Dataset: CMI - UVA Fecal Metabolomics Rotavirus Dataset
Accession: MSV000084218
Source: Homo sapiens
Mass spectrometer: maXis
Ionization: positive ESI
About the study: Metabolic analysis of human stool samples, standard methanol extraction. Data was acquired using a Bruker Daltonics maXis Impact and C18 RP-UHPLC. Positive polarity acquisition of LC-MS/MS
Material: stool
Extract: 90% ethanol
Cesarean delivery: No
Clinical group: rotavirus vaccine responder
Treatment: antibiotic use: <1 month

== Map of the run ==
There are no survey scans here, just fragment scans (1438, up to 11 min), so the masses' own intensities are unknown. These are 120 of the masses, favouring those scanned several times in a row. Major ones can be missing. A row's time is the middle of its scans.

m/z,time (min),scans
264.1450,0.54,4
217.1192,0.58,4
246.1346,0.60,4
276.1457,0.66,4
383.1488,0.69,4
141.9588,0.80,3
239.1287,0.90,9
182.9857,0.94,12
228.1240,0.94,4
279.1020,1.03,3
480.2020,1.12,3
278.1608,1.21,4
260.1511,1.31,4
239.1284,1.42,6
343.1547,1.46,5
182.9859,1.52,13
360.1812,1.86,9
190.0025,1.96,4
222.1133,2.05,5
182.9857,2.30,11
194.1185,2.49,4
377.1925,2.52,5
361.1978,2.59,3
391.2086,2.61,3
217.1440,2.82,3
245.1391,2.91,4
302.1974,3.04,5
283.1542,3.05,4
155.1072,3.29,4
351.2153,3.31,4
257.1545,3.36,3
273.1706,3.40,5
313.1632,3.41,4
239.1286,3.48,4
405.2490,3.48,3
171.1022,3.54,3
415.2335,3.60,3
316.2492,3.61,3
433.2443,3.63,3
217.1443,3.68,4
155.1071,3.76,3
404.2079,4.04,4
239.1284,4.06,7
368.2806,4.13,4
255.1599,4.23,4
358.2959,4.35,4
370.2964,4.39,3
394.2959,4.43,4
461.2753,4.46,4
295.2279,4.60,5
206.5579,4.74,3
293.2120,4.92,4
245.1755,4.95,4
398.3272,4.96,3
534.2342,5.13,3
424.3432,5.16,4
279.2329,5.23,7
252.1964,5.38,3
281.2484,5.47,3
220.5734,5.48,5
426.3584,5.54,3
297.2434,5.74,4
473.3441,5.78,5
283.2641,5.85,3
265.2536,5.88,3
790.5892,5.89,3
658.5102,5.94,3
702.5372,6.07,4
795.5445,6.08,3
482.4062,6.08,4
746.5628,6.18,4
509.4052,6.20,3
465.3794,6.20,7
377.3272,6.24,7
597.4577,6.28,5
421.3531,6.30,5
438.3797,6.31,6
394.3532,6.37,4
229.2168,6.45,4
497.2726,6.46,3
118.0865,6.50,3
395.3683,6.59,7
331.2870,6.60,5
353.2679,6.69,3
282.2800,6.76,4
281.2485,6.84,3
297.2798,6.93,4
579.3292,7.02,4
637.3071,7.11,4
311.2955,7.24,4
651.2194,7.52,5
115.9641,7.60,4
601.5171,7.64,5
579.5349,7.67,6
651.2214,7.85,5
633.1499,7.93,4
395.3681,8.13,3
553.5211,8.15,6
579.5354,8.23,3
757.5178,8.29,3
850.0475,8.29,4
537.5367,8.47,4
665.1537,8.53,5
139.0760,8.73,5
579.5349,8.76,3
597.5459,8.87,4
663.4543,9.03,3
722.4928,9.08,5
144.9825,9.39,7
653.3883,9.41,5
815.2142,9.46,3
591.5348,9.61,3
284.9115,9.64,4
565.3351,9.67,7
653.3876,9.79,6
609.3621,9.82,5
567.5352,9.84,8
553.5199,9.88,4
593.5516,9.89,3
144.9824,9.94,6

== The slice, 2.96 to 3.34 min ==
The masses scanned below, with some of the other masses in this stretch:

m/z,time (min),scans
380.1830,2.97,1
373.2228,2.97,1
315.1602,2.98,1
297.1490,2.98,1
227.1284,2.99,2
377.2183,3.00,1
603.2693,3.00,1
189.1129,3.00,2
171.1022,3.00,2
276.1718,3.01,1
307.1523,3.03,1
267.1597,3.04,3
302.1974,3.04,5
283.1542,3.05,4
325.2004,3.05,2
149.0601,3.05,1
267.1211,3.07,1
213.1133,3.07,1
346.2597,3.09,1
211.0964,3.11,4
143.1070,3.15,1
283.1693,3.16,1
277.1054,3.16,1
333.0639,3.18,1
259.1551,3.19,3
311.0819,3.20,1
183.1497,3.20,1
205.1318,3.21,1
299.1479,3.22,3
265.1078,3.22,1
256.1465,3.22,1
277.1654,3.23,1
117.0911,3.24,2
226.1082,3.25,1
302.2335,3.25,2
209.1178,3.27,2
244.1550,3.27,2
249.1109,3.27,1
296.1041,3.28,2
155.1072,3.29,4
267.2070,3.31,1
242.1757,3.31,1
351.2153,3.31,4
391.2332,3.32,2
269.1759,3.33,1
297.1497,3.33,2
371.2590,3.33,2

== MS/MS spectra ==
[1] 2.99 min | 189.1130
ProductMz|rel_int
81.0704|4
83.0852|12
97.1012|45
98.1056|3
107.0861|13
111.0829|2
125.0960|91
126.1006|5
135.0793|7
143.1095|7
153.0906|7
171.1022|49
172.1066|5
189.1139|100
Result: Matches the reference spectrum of Azelaic acid. Formula C9H16O4, ion [M+H]+, structure O=C(O)CCCCCCCC(=O)O.
Assigned peaks: 83.0852 C6H11+; 97.1012 C7H13+; 107.0861 C8H11+; 125.0960 C8H13O+; 153.0906 C9H13O2+; 171.1022 C9H15O3+; 189.1139 C9H17O4+ precursor

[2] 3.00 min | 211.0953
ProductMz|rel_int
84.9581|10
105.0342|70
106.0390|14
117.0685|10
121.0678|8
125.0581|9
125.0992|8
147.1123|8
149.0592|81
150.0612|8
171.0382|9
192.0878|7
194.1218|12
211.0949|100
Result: Tentative composition C9H16NaO4+. This scan alone may not settle the call.

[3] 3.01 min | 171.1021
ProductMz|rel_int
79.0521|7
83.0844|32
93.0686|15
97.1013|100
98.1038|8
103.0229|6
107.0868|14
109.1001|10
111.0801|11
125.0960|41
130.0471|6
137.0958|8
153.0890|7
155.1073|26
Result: Comes out with scan 1, and together they fit one molecule, C9H16O4, as [M+H]+ there and [M+H-H2O]+ here. The ion is then C9H15O3+.
Assigned peaks: 97.1013 C7H13+; 111.0801 C7H11O+; 125.0960 C8H13O+

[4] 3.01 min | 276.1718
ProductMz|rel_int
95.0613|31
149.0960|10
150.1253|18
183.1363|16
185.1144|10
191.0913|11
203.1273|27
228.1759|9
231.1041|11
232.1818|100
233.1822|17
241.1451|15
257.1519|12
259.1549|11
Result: Likely formula C15H21N3O2 ([M+H]+, ion C15H22N3O2+). This scan alone may not settle the call.
Assigned peaks: 95.0613 C5H7N2+; 149.0960 C10H13O+; 232.1818 C14H22N3+; 257.1519 C15H19N3O+•

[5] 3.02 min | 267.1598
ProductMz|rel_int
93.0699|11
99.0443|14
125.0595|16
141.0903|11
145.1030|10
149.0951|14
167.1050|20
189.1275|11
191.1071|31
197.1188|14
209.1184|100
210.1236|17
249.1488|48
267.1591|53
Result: Likely formula C15H22O4 ([M+H]+, ion C15H23O4+).
Assigned peaks: 93.0699 C7H9+; 99.0443 C5H7O2+; 125.0595 C7H9O2+; 141.0903 C8H13O2+; 189.1275 C13H17O+; 191.1071 C12H15O2+; 209.1184 C12H17O3+; 249.1488 C15H21O3+; 267.1591 C15H23O4+ precursor

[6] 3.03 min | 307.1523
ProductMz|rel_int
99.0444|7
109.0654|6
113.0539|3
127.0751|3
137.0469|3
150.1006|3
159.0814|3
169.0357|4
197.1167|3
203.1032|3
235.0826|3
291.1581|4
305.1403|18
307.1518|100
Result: Tentative composition C15H24NaO5+. This scan alone may not settle the call.

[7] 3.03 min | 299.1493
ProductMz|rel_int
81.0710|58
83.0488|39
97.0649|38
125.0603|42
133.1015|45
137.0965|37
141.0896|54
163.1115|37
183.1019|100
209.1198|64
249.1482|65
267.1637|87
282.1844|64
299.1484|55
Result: Neutral losses: C6H10O5 to 137.0965. By mass alone: 137.0965 C9H13O+, 133.1015 C10H13+, 125.0603 C7H9O2+, 97.0649 C6H9O+. No formula scored well. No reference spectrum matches.

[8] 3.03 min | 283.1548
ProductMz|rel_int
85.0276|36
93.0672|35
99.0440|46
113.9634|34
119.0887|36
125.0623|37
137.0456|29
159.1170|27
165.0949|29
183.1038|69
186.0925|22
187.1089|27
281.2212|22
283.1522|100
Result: By mass alone: 159.1170 C12H15+, 137.0456 C5H5N4O+, 99.0440 C5H7O2+. No formula scored well. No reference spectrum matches.

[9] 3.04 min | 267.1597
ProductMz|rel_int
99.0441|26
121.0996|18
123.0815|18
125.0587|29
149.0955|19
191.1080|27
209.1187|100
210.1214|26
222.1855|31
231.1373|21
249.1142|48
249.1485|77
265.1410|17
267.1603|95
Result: The ion is C15H23O4+. This scan alone may not settle the call.

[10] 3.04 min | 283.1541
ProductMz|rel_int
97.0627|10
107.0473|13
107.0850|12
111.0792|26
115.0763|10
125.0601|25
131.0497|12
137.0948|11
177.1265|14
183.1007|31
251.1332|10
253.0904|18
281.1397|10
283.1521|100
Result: Neutral losses: C6H10O4 to 137.0948. By mass alone: 125.0601 C7H9O2+, 107.0850 C8H11+. No formula scored well. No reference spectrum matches.

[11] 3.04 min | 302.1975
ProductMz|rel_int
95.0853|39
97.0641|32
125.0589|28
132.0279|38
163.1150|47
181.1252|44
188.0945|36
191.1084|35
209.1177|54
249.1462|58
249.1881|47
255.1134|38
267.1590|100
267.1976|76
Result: Tentative composition C15H28NO5+.

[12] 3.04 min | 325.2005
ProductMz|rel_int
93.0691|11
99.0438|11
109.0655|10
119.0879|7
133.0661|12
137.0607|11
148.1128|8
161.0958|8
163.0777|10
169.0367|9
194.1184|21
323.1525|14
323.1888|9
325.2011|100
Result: By mass alone: 148.1128 C10H14N+, 109.0655 C7H9O+, 99.0438 C5H7O2+. No formula scored well. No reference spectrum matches.

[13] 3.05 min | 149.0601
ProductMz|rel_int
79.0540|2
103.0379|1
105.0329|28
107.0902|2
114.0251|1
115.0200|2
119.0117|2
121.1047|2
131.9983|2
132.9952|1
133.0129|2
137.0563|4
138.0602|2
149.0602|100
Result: Likely formula C9H8O2 ([M+H]+, ion C9H9O2+).
Structure candidates for C9H8O2 [M+H]+, most likely first: Sistopyrone, C=C=CCc1ccoc(=O)c1, p=9%; Cinnamic acid, O=C(O)C=Cc1ccccc1, p=8%; other, p=83%
Assigned peaks: 79.0540 C6H7+; 105.0329 C7H5O+; 149.0602 C9H9O2+ precursor

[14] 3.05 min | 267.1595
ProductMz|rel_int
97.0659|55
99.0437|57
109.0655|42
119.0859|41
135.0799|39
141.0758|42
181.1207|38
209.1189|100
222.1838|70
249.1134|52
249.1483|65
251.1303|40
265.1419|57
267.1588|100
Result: The ion is C15H23O4+.

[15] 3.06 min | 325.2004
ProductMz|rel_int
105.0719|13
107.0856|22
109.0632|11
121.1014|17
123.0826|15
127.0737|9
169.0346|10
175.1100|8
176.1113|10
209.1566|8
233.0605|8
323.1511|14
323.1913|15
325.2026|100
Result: By mass alone: 121.1014 C9H13+, 107.0856 C8H11+. No formula scored well. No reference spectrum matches.

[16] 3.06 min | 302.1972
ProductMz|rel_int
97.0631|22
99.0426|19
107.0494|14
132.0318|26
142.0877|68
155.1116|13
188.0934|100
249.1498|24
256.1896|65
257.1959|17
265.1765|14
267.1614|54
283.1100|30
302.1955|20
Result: The ion is C15H28NO5+. This scan alone may not settle the call.

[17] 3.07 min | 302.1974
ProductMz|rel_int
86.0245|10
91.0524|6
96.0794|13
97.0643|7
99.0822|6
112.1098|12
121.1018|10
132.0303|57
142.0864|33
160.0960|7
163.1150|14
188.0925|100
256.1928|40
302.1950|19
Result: The ion is C15H28NO5+. This scan alone may not settle the call.

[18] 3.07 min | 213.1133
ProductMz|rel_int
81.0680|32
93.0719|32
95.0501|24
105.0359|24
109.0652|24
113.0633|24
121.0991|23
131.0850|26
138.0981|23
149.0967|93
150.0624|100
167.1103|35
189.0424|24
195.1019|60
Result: Neutral losses: H2O to 195.1019, CH2O2 + H2O to 149.0967. By mass alone: 149.0967 C10H13O+, 109.0652 C7H9O+. No formula scored well. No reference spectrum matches.

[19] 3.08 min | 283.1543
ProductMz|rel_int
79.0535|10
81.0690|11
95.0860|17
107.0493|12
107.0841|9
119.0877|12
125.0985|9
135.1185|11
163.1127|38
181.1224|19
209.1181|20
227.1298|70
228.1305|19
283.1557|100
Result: Tentative composition C15H23O5+.

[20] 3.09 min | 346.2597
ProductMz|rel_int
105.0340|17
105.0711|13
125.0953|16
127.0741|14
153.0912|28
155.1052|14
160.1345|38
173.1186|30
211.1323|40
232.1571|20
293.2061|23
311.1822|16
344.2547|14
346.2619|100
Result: No formula scored well. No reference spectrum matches.

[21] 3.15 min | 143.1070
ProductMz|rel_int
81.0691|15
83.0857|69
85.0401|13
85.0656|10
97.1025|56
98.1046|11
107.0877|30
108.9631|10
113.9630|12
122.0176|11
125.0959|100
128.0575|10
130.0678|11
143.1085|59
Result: Neutral losses: H2O to 125.0959, C2H4O2 to 83.0857. By mass alone: 85.0401 C3H5N2O+, 83.0857 C6H11+. No formula scored well. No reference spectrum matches.

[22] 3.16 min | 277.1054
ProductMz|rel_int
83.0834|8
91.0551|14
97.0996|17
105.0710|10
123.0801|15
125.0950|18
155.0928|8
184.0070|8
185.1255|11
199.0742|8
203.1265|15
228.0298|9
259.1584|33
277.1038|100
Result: By mass alone: 155.0928 C6H11N4O+. No formula scored well. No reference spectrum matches.

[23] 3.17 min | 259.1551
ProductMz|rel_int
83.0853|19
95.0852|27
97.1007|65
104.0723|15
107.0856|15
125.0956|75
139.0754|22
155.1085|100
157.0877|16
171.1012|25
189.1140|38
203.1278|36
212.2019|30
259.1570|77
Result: Neutral losses: C6H10O5 to 97.1007. By mass alone: 107.0856 C8H11+, 97.1007 C7H13+, 95.0852 C7H11+, 83.0853 C6H11+. No formula scored well. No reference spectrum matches.

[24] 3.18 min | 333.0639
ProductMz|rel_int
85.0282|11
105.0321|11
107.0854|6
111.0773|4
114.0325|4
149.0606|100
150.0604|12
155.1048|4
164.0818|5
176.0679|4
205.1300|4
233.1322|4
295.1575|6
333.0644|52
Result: [M+Na]+ of C12H14N4O4S; best candidate, uncertain: Sulfadimethoxine, COc1cc(NS(=O)(=O)c2ccc(N)cc2)nc(OC)n1. Class: Benzene and substituted derivatives. This ion alone may not settle the call.
Assigned peaks: 85.0282 C4H5O2+; 107.0854 C8H11+; 114.0325 C6H5NNa+; 149.0606 C9H9O2+; 164.0818 C8H10N3O+; 176.0679 C8H11NNaO2+; 333.0644 C12H14N4NaO4S+ precursor

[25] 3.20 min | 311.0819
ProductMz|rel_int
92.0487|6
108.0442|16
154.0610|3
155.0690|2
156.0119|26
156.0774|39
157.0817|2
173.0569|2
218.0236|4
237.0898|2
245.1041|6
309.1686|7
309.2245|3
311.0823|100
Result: Elutes with scan 24, and the two masses fit one molecule, C12H14N4O4S, as [M+Na]+ there and [M+H]+ here. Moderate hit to Sulfadimethoxine, COc1cc(NS(=O)(=O)c2ccc(N)cc2)nc(OC)n1; C12H14N4O4S as [M+H]+. The formula is firmer than the structure. The isomer Sulfadoxine (COc1ncnc(NS(=O)(=O)c2ccc(N)cc2)c1OC) fits about as well.
Assigned peaks: 92.0487 C6H6N+; 108.0442 C6H6NO+; 154.0610 C6H8N3O2+; 156.0119 C6H6NO2S+; 156.0774 C6H10N3O2+; 218.0236 C6H8N3O4S+; 245.1041 C12H13N4O2+; 311.0823 C12H15N4O4S+ precursor

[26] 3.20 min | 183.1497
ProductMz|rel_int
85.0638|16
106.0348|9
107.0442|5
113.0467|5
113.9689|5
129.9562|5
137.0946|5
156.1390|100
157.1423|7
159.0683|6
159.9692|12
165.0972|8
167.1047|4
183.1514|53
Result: Neutral losses: HCN to 156.1390. By mass alone: 156.1390 C9H18NO+. No formula scored well. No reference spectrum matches.

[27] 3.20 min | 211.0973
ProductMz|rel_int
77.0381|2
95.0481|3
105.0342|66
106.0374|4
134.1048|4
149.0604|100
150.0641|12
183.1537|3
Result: [M+H]+ of C11H14O4; best candidate, uncertain: 2-(2-Hydroxyethoxy)ethyl benzoate, O=C(OCCOCCO)c1ccccc1. This scan alone may not settle the call.
Structure candidates for C11H14O4 [M+H]+, most likely first: 2-(2-Hydroxyethoxy)ethyl benzoate, O=C(OCCOCCO)c1ccccc1, p=60%; other, p=40%
Assigned peaks: 105.0342 C7H5O+; 149.0604 C9H9O2+

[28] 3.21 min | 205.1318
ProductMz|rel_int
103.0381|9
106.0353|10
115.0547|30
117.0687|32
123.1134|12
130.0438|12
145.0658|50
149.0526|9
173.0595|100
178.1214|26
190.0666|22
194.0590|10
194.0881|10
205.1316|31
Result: Tentative composition C10H18N2NaO+. This ion alone may not settle the call. Some main peaks are unassigned, so the spectrum may be mixed.

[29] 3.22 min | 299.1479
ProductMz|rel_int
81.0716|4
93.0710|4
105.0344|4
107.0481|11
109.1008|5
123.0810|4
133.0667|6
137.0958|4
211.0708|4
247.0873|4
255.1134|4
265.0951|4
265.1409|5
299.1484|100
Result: The ion is C13H24NaO6+. This ion alone may not settle the call.

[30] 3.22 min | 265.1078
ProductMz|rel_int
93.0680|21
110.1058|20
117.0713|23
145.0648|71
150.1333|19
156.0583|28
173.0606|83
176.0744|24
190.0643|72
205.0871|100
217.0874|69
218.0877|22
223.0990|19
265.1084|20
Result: The ion is C14H17O5+.

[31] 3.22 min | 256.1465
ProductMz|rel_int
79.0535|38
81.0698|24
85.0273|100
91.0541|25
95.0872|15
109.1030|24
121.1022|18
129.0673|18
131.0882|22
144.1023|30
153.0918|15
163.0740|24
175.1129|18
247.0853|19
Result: By mass alone: 91.0541 C7H7+, 81.0698 C6H9+. No formula scored well. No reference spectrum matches.

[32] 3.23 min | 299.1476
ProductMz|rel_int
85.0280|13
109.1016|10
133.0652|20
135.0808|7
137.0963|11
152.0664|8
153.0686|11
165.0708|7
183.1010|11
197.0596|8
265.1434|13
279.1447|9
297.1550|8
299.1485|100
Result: By mass alone: 137.0963 C9H13O+, 135.0808 C9H11O+, 109.1016 C8H13+, 85.0280 C4H5O2+. No formula scored well. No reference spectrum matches.

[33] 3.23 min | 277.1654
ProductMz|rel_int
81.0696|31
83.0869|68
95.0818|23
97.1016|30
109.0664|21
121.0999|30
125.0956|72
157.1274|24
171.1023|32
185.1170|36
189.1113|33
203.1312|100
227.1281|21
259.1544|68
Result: The ion is C13H25O6+.

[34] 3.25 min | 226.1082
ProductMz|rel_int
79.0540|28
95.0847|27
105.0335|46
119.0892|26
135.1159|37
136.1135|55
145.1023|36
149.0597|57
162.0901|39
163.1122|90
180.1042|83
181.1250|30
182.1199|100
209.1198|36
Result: The ion is C11H16NO4+. This scan alone may not settle the call.

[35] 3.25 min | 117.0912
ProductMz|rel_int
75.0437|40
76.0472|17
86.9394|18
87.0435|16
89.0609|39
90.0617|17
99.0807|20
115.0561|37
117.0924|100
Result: Likely formula C6H12O2 ([M+H]+, ion C6H13O2+).

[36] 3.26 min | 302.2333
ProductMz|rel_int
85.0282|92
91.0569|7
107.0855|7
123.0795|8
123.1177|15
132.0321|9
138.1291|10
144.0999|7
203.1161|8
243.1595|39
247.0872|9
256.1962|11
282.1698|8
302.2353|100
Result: Neutral losses: C3H9N to 243.1595. By mass alone: 85.0282 C4H5O2+. Tentative formulas, best first: C16H32NO4+, score 0.28. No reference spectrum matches.

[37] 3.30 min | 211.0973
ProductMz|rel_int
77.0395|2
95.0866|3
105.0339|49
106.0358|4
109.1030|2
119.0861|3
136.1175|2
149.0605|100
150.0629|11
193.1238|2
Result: [M+H]+ of C11H14O4; best candidate, uncertain: 2-(2-Hydroxyethoxy)ethyl benzoate, O=C(OCCOCCO)c1ccccc1. This scan alone may not settle the call.
Structure candidates for C11H14O4 [M+H]+, most likely first: 2-(2-Hydroxyethoxy)ethyl benzoate, O=C(OCCOCCO)c1ccccc1, p=60%; other, p=40%
Assigned peaks: 105.0339 C7H5O+; 149.0605 C9H9O2+

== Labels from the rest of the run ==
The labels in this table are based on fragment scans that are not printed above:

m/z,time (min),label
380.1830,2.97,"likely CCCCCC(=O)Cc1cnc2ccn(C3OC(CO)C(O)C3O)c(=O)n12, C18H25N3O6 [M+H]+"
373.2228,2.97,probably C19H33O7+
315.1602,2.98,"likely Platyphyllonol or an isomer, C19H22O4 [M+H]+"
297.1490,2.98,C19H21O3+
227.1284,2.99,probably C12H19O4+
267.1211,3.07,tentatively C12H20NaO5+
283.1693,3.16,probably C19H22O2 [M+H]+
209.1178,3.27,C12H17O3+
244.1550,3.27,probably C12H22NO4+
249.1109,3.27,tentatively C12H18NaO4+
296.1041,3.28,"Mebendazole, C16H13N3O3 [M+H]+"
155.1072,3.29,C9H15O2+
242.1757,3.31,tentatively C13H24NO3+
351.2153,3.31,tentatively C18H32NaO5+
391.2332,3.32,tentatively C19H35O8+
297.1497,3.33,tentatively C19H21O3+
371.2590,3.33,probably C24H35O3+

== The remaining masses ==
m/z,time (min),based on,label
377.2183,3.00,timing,probably [2M+H]+ of the molecule that gives 189.1129 (putatively Azelaic acid)
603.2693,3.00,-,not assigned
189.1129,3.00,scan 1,"putatively Azelaic acid, C9H16O4 [M+H]+"
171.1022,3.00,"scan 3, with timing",probably [M+H-H2O]+ of the molecule that gives 189.1129 (putatively Azelaic acid)
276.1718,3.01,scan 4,probably C15H21N3O2 [M+H]+
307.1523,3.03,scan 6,tentatively C15H24NaO5+
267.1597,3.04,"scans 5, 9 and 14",probably C15H22O4 [M+H]+
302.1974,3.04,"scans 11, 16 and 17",tentatively C15H28NO5+
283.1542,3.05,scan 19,tentatively C15H23O5+
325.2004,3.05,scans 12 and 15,not assigned
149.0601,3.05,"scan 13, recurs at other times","probably C9H8O2 [M+H]+ (perhaps background, or a peak's tail)"
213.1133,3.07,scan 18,not assigned
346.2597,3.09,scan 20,not assigned
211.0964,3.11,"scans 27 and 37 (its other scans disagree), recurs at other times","tentatively 2-(2-Hydroxyethoxy)ethyl benzoate, C11H14O4 [M+H]+, usually a lab contaminant (perhaps background, or a peak's tail)"
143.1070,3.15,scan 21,not assigned
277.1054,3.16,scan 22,not assigned
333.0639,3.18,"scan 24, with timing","probably [M+Na]+ of the molecule that gives 311.0819 (tentatively Sulfadimethoxine or an isomer), often an added standard"
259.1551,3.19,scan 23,not assigned
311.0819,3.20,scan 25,"tentatively Sulfadimethoxine or an isomer, C12H14N4O4S [M+H]+, often an added standard"
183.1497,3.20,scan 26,not assigned
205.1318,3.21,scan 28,tentatively C10H18N2NaO+ (the spectrum may be mixed)
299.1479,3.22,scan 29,probably C13H24NaO6+
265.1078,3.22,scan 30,probably C14H17O5+
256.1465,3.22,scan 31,not assigned
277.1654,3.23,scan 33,probably C13H25O6+
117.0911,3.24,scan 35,probably C6H12O2 [M+H]+
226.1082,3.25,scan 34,probably C11H16NO4+
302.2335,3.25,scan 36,not assigned
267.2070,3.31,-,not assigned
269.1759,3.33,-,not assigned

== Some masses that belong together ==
- At 3.00 min, 3 masses probably come from one molecule, putatively Azelaic acid (C9H16O4): 189.1129 [M+H]+, 171.1022 [M+H-H2O]+ and 377.2183 [2M+H]+.
- At 3.20 min, 2 masses probably come from one molecule, tentatively Sulfadimethoxine or an isomer (C12H14N4O4S), often an added standard: 311.0819 [M+H]+ and 333.0639 [M+Na]+.